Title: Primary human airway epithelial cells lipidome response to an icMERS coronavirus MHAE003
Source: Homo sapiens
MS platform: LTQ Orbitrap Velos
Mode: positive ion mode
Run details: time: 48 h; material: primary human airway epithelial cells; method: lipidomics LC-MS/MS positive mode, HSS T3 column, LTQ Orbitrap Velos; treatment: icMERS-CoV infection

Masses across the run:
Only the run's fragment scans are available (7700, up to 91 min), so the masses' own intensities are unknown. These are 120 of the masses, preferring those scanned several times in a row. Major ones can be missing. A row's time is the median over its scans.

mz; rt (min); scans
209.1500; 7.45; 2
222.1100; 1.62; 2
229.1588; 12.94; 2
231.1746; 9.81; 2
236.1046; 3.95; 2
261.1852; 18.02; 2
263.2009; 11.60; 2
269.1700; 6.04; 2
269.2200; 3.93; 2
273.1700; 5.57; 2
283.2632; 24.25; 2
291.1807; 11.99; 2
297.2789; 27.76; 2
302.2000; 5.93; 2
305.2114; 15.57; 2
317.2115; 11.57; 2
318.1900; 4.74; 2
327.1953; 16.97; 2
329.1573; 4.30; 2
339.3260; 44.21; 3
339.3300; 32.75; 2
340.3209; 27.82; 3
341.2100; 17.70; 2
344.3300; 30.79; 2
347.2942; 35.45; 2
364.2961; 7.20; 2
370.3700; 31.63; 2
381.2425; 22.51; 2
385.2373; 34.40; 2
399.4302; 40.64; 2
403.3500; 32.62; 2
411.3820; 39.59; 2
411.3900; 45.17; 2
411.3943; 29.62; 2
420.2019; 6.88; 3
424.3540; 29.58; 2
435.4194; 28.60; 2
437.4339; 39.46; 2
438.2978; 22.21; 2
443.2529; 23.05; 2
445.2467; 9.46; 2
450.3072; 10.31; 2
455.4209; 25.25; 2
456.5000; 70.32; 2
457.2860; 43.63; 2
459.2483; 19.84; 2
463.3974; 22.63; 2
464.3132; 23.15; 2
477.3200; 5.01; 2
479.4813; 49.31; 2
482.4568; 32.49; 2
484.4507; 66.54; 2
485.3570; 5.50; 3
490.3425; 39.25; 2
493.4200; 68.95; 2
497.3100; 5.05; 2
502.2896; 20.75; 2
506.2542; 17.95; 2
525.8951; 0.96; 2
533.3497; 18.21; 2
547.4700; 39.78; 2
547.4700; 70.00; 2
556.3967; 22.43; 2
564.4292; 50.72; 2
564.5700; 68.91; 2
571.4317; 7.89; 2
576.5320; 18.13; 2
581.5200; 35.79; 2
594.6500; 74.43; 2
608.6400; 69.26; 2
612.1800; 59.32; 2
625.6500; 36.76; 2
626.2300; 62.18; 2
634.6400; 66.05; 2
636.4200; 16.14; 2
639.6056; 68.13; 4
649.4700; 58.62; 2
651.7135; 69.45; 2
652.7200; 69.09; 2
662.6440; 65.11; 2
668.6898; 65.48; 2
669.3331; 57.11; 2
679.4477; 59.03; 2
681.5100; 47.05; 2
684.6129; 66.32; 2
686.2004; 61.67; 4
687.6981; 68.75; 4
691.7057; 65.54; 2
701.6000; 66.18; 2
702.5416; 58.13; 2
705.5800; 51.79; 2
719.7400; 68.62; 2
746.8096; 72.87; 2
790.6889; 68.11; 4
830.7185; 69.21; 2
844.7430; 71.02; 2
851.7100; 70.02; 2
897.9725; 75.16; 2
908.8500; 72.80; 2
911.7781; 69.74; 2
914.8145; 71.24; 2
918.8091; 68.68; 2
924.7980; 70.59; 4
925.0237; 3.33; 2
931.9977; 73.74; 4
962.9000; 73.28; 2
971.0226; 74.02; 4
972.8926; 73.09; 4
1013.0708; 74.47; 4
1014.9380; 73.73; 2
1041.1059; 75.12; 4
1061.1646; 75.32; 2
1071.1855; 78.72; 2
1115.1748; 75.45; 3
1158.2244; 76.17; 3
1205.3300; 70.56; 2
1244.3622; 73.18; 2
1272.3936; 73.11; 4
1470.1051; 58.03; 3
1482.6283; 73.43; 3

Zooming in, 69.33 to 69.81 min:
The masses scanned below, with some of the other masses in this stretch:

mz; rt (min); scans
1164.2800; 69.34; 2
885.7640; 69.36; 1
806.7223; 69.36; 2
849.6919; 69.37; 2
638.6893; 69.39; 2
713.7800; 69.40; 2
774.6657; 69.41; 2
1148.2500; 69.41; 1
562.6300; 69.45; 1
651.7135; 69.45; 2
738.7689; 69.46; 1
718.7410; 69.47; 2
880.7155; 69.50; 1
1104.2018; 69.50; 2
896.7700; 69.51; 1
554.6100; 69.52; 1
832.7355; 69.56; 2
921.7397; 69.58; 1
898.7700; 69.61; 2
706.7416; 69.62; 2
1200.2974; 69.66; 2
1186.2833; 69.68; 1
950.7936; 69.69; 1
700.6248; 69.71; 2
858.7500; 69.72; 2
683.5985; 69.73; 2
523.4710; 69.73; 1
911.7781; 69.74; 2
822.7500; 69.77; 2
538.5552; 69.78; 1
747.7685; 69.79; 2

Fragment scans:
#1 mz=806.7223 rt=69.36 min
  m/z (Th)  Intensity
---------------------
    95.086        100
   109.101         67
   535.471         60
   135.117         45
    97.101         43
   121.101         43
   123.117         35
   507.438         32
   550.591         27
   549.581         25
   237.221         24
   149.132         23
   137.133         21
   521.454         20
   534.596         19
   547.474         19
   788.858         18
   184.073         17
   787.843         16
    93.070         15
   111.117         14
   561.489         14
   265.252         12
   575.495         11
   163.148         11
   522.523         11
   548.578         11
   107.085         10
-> The ion is C50H96NO6+. (p = 1.00). Class: Glycerolipids.
Annotated peaks:
  93.070 = C7H9+
  95.086 = C7H11+
  97.101 = C7H13+
  107.085 = C8H11+
  109.101 = C8H13+
  111.117 = C8H15+
  121.101 = C9H13+
  123.117 = C9H15+
  135.117 = C10H15+
  137.133 = C10H17+
  149.132 = C11H17+
  163.148 = C12H19+
  237.221 = C16H29O+
  265.252 = C18H33O+
  507.438 = C32H59O4+
  521.454 = C33H61O4+
  522.523 = C34H68NO2+
  534.596 = C37H76N+
  535.471 = C34H63O4+
  547.474 = C35H63O4+
  548.578 = C37H74NO+
  550.591 = C37H76NO+
  561.489 = C36H65O4+
  575.495 = C36H65NO4+•

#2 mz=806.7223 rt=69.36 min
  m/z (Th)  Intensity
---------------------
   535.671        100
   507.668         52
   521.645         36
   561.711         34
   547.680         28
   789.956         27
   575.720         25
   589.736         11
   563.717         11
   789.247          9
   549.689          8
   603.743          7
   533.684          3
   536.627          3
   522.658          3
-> Best ion formula, uncertain: C50H96NO6+.

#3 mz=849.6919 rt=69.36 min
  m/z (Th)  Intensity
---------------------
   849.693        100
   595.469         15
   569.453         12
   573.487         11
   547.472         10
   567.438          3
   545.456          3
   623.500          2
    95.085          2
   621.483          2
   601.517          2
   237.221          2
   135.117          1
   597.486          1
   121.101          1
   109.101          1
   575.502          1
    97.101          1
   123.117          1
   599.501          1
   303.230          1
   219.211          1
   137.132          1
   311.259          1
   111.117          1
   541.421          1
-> Best ion formula, uncertain: C53H94NaO6+.
Annotated peaks:
  95.085 = C7H11+
  97.101 = C7H13+
  109.101 = C8H13+
  121.101 = C9H13+
  123.117 = C9H15+
  135.117 = C10H15+
  137.132 = C10H17+
  219.211 = C16H27+
  237.221 = C16H29O+
  621.483 = C39H66NaO4+
  849.693 = precursor

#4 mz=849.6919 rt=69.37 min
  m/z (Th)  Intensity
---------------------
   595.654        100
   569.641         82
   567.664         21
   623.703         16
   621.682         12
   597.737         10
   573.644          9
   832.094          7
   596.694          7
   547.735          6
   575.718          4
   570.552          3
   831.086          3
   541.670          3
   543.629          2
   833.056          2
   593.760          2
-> Best ion formula, uncertain: C53H94NaO6+. This scan alone may not settle the call.

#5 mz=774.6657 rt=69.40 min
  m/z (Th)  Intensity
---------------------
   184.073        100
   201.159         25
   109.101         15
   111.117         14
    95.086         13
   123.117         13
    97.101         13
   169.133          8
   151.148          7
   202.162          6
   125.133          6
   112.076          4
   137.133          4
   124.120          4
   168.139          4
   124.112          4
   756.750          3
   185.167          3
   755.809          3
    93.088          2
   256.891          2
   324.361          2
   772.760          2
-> By mass alone: 125.133 C9H17+, 123.117 C9H15+, 111.117 C8H15+, 109.101 C8H13+, 97.101 C7H13+, 95.086 C7H11+.

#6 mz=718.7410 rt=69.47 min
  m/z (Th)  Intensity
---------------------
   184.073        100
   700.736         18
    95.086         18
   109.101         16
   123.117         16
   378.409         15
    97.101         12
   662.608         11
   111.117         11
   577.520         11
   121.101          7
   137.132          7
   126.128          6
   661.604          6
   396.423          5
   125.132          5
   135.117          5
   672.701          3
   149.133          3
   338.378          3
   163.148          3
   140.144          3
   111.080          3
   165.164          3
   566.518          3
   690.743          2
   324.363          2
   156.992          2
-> Mass differences fit H2O to 700.736. By mass alone: 137.132 C10H17+, 126.128 C8H16N+, 125.132 C9H17+, 123.117 C9H15+, 121.101 C9H13+, 111.117 C8H15+, 109.101 C8H13+, 97.101 C7H13+, 95.086 C7H11+.

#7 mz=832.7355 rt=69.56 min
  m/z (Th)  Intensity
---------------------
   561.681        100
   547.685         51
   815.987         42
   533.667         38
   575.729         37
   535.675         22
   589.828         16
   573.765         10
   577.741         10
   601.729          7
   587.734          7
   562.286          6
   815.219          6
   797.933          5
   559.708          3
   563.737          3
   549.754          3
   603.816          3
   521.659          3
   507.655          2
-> The ion is C52H98NO6+. This scan alone may not settle the call.

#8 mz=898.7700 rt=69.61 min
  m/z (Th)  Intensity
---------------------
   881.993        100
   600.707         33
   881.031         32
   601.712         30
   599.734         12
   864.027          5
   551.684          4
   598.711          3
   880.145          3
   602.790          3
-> Best ion formula, uncertain: C57H102NO6+. What was isolated is the M+2 isotope of that ion.

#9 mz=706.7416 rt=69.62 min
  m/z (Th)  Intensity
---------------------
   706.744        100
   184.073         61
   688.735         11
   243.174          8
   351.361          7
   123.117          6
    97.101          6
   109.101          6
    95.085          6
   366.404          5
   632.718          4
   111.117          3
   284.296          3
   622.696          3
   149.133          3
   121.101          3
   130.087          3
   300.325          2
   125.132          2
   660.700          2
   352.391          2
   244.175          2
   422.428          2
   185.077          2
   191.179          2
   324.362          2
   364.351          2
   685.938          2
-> Mass differences fit H2O to 688.735. By mass alone: 123.117 C9H15+, 111.117 C8H15+, 109.101 C8H13+, 97.101 C7H13+, 95.085 C7H11+.

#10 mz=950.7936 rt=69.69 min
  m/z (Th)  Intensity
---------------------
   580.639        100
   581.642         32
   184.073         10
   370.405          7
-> Best ion formula, uncertain: C57H108NO9+. This scan alone may not settle the call. (p = 0.53).
Annotated peaks:
  370.405 = C24H52NO+
  580.639 = C39H82NO+

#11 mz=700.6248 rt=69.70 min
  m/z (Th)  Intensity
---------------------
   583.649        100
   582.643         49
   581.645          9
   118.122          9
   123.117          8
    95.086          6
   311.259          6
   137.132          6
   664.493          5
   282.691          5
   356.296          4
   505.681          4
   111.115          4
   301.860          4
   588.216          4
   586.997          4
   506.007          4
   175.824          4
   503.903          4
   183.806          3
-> By mass alone: 137.132 C10H17+, 123.117 C9H15+, 118.122 C6H16NO+, 95.086 C7H11+.

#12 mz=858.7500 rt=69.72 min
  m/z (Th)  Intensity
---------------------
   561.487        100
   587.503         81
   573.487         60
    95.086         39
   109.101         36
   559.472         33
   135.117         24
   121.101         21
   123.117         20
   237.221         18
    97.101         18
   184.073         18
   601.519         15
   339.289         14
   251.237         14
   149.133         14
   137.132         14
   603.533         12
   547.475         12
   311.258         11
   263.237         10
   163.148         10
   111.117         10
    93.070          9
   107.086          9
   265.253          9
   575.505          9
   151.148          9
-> triacylglycerol; TG 51:4; C54H96O6; [M+NH4]+.
Annotated peaks:
  93.070 = C7H9+
  95.086 = C7H11+
  97.101 = C7H13+
  107.086 = C8H11+
  109.101 = C8H13+
  111.117 = C8H15+
  121.101 = C9H13+
  123.117 = C9H15+
  135.117 = C10H15+
  137.132 = C10H17+
  149.133 = C11H17+
  151.148 = C11H19+
  163.148 = C12H19+
  237.221 = C16H29O+
  251.237 = C17H31O+
  263.237 = C18H31O+
  265.253 = C18H33O+
  311.258 = C19H35O3+
  339.289 = C21H39O3+
  547.475 = C35H63O4+
  559.472 = C36H63O4+
  561.487 = C36H65O4+
  573.487 = C37H65O4+
  575.505 = C37H67O4+
  587.503 = C38H67O4+
  601.519 = C39H69O4+
  603.533 = C39H71O4+

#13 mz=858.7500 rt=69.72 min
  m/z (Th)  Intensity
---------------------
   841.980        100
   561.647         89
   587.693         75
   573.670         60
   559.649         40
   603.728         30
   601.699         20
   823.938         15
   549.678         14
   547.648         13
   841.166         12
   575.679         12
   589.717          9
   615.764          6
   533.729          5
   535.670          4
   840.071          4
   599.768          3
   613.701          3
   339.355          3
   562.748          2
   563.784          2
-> The ion is C54H100NO6+. This scan alone may not settle the call.

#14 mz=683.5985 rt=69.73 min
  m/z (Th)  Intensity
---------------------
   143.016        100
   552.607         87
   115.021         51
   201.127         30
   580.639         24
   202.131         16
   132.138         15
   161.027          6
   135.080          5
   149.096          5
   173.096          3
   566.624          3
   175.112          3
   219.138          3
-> Best ion formula, uncertain: C42H83O4S+. This scan alone may not settle the call. (p = 0.58).
Annotated peaks:
  115.021 = C5H7OS+
  135.080 = C9H11O+
  143.016 = C6H7O2S+
  149.096 = C10H13O+
  161.027 = C6H9O3S+
  201.127 = C14H17O+
Chance of each structure for C42H82O4S [M+H]+:
  octadecyl 3-(3-octadecoxy-3-oxopropyl)sulfanylpropanoate, CCCCCCCCCCCCCCCCCCOC(=O)CCSCCC(=O)OCCCCCCCCCCCCCCCCCC: 34%
  not listed: 66%

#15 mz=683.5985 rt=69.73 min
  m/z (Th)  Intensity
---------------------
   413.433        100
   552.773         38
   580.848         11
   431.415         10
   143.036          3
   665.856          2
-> Tentatively octadecyl 3-(3-octadecoxy-3-oxopropyl)sulfanylpropanoate, CCCCCCCCCCCCCCCCCCOC(=O)CCSCCC(=O)OCCCCCCCCCCCCCCCCCC or a related isomer (C42H82O4S, [M+H]+). This scan alone may not settle the call. (p = 0.50).
Annotated peaks:
  413.433 = C27H57O2+

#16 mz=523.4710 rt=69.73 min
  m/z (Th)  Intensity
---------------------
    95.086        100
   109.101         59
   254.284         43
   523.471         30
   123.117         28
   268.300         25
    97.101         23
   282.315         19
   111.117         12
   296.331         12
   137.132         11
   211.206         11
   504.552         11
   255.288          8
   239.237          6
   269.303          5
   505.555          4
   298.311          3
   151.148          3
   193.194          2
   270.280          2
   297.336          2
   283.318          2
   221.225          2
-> Best ion formula, uncertain: C33H63O4+.
Annotated peaks:
  95.086 = C7H11+
  97.101 = C7H13+
  109.101 = C8H13+
  111.117 = C8H15+
  123.117 = C9H15+
  137.132 = C10H17+
  211.206 = C14H27O+
  239.237 = C16H31O+
  523.471 = precursor

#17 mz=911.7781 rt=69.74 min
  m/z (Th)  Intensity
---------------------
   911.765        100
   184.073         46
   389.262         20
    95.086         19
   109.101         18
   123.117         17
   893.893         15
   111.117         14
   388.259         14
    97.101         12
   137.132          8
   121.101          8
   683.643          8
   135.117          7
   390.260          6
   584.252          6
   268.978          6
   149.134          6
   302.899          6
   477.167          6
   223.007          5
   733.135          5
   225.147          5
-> By mass alone: 137.132 C10H17+, 135.117 C10H15+, 123.117 C9H15+, 121.101 C9H13+, 111.117 C8H15+, 109.101 C8H13+, 97.101 C7H13+, 95.086 C7H11+.

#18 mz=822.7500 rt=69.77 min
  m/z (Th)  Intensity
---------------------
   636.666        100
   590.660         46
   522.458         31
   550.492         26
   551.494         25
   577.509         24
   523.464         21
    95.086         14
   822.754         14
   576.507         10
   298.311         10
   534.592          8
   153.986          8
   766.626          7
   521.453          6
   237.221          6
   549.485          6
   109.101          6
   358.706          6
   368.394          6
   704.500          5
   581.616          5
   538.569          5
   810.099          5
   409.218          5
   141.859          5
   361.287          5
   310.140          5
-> The ion is C51H100NO6+. (p = 0.94). Class: Glycerolipids.
Annotated peaks:
  95.086 = C7H11+
  109.101 = C8H13+
  237.221 = C16H29O+
  298.311 = C19H40NO+
  361.287 = C27H37+
  521.453 = C33H61O4+
  549.485 = C35H65O4+
  577.509 = C36H67NO4+•
  590.660 = C41H84N+
  636.666 = C42H86NO2+
  822.754 = precursor

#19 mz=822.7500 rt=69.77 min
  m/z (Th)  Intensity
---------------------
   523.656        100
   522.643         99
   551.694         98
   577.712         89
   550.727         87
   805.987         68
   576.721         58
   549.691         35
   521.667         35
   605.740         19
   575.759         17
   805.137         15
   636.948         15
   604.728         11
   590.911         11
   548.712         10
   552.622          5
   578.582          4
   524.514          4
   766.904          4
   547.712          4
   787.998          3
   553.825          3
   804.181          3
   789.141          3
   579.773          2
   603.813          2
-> The ion is C51H100NO6+. This scan alone may not settle the call.

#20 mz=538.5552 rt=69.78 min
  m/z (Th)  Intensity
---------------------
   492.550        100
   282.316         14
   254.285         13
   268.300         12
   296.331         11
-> Likely formula C35H71NO2 ([M+H]+, ion C35H72NO2+). (p = 0.99). Class: Carboxylic acids and derivatives.
Annotated peaks:
  254.285 = C17H36N+
  268.300 = C18H38N+
  282.316 = C19H40N+
  296.331 = C20H42N+
  492.550 = C34H70N+ (CH2O2 lost)
Chance of each structure for C35H71NO2 [M+H]+:
  CCCCCCCCCCCCCCCCCC(NCCCCCCCCCCCCCCCC)C(=O)O (in silico): 5%
  CCCCCCCCCCCCCCCCCCNC(CCCCCCCCCCCCCCC)C(=O)O (in silico): 4%
  CCCCCCCCCCCCCCCCCCC(NCCCCCCCCCCCCCCC)C(=O)O (in silico): 3%
  not listed: 88%

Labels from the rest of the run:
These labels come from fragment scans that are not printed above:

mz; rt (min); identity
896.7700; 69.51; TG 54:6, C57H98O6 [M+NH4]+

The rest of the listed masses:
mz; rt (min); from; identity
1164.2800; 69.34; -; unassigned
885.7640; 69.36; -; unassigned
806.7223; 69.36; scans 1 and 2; C50H96NO6+
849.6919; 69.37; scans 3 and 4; tentatively C53H94NaO6+
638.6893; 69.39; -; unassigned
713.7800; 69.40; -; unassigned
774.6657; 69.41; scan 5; unassigned
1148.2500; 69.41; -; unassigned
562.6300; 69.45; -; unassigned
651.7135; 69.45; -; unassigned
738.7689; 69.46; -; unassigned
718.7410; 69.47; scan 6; unassigned
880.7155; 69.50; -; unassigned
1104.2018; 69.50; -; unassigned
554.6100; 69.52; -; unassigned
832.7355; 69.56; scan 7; probably C52H98NO6+
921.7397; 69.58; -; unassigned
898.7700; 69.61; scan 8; perhaps an isotope peak of C57H102NO6+
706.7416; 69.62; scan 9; unassigned
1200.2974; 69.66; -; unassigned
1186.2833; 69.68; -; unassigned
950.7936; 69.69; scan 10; tentatively C57H108NO9+
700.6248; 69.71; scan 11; unassigned
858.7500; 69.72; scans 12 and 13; TG 51:4, C54H96O6 [M+NH4]+
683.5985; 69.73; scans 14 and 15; tentatively octadecyl 3-(3-octadecoxy-3-oxopropyl)sulfanylpropanoate or an isomer, C42H82O4S [M+H]+, usually a lab contaminant
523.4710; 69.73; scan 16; tentatively C33H63O4+
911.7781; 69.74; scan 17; unassigned
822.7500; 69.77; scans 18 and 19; C51H100NO6+
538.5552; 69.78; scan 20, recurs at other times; probably C35H71NO2 [M+H]+ (perhaps background, or a peak's tail)
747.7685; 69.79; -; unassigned